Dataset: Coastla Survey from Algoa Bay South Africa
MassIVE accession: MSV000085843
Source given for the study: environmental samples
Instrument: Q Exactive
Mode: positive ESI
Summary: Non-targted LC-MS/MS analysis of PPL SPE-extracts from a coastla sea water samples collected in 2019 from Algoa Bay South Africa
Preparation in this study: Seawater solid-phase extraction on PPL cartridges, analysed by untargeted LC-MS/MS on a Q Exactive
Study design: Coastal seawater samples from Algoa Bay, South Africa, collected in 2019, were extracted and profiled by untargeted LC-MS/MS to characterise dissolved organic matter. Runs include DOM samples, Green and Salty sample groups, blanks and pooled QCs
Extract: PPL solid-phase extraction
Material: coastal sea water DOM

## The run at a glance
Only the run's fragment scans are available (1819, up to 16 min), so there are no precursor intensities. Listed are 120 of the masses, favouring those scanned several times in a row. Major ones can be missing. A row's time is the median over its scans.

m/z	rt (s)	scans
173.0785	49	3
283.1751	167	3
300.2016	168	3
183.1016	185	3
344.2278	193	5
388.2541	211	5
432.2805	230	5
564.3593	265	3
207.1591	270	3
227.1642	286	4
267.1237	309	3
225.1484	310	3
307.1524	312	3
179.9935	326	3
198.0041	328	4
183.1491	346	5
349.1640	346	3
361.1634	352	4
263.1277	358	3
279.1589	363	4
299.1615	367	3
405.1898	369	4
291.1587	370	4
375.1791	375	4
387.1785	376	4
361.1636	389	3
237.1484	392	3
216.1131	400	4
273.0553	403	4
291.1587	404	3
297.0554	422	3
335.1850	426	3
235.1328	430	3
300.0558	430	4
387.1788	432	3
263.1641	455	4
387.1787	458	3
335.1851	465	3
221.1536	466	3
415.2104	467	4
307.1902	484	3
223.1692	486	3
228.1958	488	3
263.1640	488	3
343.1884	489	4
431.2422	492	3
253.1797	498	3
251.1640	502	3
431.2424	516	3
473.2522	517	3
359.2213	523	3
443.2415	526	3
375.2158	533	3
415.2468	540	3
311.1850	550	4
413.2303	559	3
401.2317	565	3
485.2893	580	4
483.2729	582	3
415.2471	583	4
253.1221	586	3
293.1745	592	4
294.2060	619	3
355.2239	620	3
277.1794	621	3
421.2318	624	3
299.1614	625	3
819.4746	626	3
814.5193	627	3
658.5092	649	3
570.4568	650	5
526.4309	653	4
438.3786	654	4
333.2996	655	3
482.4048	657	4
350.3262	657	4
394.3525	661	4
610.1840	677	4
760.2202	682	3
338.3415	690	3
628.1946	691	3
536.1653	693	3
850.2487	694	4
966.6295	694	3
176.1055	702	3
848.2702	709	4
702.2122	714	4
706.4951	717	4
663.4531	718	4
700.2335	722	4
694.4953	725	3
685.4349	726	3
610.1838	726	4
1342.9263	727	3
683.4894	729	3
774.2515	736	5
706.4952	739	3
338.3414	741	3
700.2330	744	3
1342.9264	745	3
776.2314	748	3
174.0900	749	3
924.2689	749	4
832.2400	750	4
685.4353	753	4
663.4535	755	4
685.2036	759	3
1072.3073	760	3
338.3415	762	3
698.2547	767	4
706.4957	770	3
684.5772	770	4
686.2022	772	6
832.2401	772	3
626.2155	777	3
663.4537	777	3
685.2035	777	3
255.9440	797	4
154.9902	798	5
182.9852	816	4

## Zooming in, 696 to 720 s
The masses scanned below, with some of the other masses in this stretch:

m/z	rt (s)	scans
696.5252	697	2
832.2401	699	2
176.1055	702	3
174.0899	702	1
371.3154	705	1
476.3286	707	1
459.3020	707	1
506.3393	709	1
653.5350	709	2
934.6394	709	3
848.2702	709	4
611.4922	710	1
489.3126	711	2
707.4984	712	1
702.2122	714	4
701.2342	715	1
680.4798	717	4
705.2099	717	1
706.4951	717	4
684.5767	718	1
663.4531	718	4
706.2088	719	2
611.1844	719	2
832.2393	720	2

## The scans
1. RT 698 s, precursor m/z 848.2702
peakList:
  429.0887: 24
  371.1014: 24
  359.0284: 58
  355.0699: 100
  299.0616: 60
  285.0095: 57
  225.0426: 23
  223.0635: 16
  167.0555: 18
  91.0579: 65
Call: Likely siloxane background ion. (p = 0.95)

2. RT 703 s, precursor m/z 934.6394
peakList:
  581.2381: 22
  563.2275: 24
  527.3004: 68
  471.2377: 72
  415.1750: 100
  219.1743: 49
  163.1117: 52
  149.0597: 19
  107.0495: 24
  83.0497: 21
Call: Likely CC(C)(C)c1cc(CCC(=O)OCC(CO)(COC(=O)CCc2cc(C(C)(C)C)c(O)c(C(C)(C)C)c2)COC(=O)CCc2cc(C(C)(C)C)c(O)c(C(C)(C)C)c2)cc(C(C)(C)C)c1O (C56H84O10, [M+NH4]+). (p = 0.75).
Structure candidates for C56H84O10 [M+NH4]+, most likely first: CC(C)(C)c1cc(CCC(=O)OCC(CO)(COC(=O)CCc2cc(C(C)(C)C)c(O)c(C(C)(C)C)c2)COC(=O)CCc2cc(C(C)(C)C)c(O)c(C(C)(C)C)c2)cc(C(C)(C)C)c1O (0.75); not listed (0.25)
Peaks: 581.2381 = C32H37O10+; 527.3004 = C31H43O7+; 471.2377 = C27H35O7+; 415.1750 = C23H27O7+; 219.1743 = C15H23O+ from *Cc1cc(C(C)(C)C)c(O)c(C(C)(C)C)c1; 163.1117 = C11H15O+; 149.0597 = C9H9O2+; 107.0495 = C7H7O+ hydroxybenzyl; 83.0497 = C5H7O+

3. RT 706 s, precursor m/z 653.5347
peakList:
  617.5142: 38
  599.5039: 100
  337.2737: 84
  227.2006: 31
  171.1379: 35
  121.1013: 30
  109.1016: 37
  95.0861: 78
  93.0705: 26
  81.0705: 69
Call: Ion formula probably C39H73O7+.
Peaks: 617.5142 = C39H69O5+ (2 H2O lost); 599.5039 = C39H67O4+ (3 H2O lost); 337.2737 = C21H37O3+; 227.2006 = C14H27O2+; 171.1379 = C10H19O2+; 109.1016 = C8H13+; 95.0861 = C7H11+; 93.0705 = C7H9+; 81.0705 = C6H9+

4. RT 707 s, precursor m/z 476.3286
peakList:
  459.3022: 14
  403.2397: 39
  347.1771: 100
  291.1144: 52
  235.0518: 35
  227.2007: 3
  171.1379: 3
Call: [M+NH4]+ of C28H43O3P; best candidate, uncertain: bis(2,4-ditert-butylphenyl) hydrogen phosphite, CC(C)(C)c1ccc(OP(O)Oc2ccc(C(C)(C)C)cc2C(C)(C)C)c(C(C)(C)C)c1. (p = 0.57). Class: Benzene and substituted derivatives.
Structure candidates for C28H43O3P [M+NH4]+, most likely first: bis(2,4-ditert-butylphenyl) hydrogen phosphite, CC(C)(C)c1ccc(OP(O)Oc2ccc(C(C)(C)C)cc2C(C)(C)C)c(C(C)(C)C)c1 (0.57); not listed (0.43)
Peaks: 459.3022 = C28H44O3P+ (NH3 lost); 403.2397 = C24H36O3P+ (C4H11N lost); 347.1771 = C20H28O3P+; 291.1144 = C16H20O3P+; 235.0518 = C12H12O3P+

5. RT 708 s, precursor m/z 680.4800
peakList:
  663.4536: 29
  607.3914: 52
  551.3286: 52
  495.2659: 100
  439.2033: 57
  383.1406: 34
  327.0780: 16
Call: Likely Tris(2,4-di-tert-butylphenyl)phosphate, CC(C)(C)c1ccc(OP(=O)(Oc2ccc(C(C)(C)C)cc2C(C)(C)C)Oc2ccc(C(C)(C)C)cc2C(C)(C)C)c(C(C)(C)C)c1 (C42H63O4P, [M+NH4]+). (p = 0.84). Class: Organic phosphoric acids and derivatives.
Structure candidates for C42H63O4P [M+NH4]+, most likely first: Tris(2,4-di-tert-butylphenyl)phosphate, CC(C)(C)c1ccc(OP(=O)(Oc2ccc(C(C)(C)C)cc2C(C)(C)C)Oc2ccc(C(C)(C)C)cc2C(C)(C)C)c(C(C)(C)C)c1 (0.84); not listed (0.16)
Peaks: 663.4536 = C42H64O4P+ (NH3 lost); 607.3914 = C38H56O4P+ (C4H11N lost); 551.3286 = C34H48O4P+; 495.2659 = C30H40O4P+; 439.2033 = C26H32O4P+; 383.1406 = C22H24O4P+; 327.0780 = C18H16O4P+

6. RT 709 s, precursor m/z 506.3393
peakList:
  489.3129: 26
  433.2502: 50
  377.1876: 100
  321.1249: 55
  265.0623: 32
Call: [M+NH4]+ of C29H45O4P; best candidate, uncertain: bis(2,4-ditert-butylphenyl) methyl phosphate, COP(=O)(Oc1ccc(C(C)(C)C)cc1C(C)(C)C)Oc1ccc(C(C)(C)C)cc1C(C)(C)C. (p = 0.64).
Structure candidates for C29H45O4P [M+NH4]+, most likely first: bis(2,4-ditert-butylphenyl) methyl phosphate, COP(=O)(Oc1ccc(C(C)(C)C)cc1C(C)(C)C)Oc1ccc(C(C)(C)C)cc1C(C)(C)C (0.64); not listed (0.36)
Peaks: 489.3129 = C29H46O4P+ (NH3 lost); 433.2502 = C25H38O4P+ (C4H11N lost); 377.1876 = C21H30O4P+; 321.1249 = C17H22O4P+; 265.0623 = C13H14O4P+

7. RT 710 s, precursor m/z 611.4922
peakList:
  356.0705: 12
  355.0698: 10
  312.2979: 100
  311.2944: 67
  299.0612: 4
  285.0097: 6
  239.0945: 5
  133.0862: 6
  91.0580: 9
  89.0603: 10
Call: Ion formula probably C32H68NO9+. The selected precursor is its M+1 isotope peak.

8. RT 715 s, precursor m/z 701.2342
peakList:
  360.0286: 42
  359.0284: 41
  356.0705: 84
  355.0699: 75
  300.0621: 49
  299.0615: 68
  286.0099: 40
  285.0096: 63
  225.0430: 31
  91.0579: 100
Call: Likely siloxane background ion. (p = 0.95)

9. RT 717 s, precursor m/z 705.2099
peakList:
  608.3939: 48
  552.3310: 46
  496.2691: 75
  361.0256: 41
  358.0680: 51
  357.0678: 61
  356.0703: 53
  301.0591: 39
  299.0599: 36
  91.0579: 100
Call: No confident formula. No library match.

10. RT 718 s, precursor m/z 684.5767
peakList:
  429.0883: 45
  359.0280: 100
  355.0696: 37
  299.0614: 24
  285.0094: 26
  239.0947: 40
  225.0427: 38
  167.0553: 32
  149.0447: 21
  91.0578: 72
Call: Likely siloxane background ion. (p = 0.95)

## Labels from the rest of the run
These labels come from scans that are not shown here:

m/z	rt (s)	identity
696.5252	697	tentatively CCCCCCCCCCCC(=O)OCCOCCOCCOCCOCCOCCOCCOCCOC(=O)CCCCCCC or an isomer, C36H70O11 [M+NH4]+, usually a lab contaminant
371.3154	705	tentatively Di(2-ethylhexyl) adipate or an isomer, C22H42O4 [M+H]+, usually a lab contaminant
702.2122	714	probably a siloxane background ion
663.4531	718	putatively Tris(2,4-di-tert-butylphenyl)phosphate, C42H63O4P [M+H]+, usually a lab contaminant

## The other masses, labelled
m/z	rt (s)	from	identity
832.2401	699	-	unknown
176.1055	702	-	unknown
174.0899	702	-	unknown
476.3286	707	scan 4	tentatively bis(2,4-ditert-butylphenyl) hydrogen phosphite, C28H43O3P [M+NH4]+, usually a lab contaminant
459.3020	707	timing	probably [M+H]+ of the molecule that gives 476.3286 (C28H43O3P), usually a lab contaminant
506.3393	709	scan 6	tentatively bis(2,4-ditert-butylphenyl) methyl phosphate, C29H45O4P [M+NH4]+, usually a lab contaminant
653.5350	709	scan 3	tentatively C39H73O7+
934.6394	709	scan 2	likely CC(C)(C)c1cc(CCC(=O)OCC(CO)(COC(=O)CCc2cc(C(C)(C)C)c(O)c(C(C)(C)C)c2)COC(=O)CCc2cc(C(C)(C)C)c(O)c(C(C)(C)C)c2)cc(C(C)(C)C)c1O, C56H84O10 [M+NH4]+, usually a lab contaminant
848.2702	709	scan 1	probably a siloxane background ion
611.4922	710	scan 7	perhaps an isotope peak of C32H68NO9+
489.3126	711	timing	probably [M+H]+ of the molecule that gives 506.3393 (tentatively bis(2,4-ditert-butylphenyl) methyl phosphate), usually a lab contaminant
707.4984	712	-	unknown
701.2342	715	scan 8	probably a siloxane background ion
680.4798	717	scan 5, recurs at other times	likely Tris(2,4-di-tert-butylphenyl)phosphate, C42H63O4P [M+NH4]+, usually a lab contaminant (perhaps background, or a peak's tail)
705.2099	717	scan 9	unknown
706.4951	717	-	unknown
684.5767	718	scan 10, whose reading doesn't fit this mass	unknown
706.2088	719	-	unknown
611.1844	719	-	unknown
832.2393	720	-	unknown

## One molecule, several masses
- At 707 s, 2 masses probably come from one molecule, tentatively bis(2,4-ditert-butylphenyl) hydrogen phosphite (C28H43O3P), usually a lab contaminant: 476.3286 [M+NH4]+ and 459.3020 [M+H]+.
- At 709 s, 2 masses probably come from one molecule, tentatively bis(2,4-ditert-butylphenyl) methyl phosphate (C29H45O4P), usually a lab contaminant: 506.3393 [M+NH4]+ and 489.3126 [M+H]+.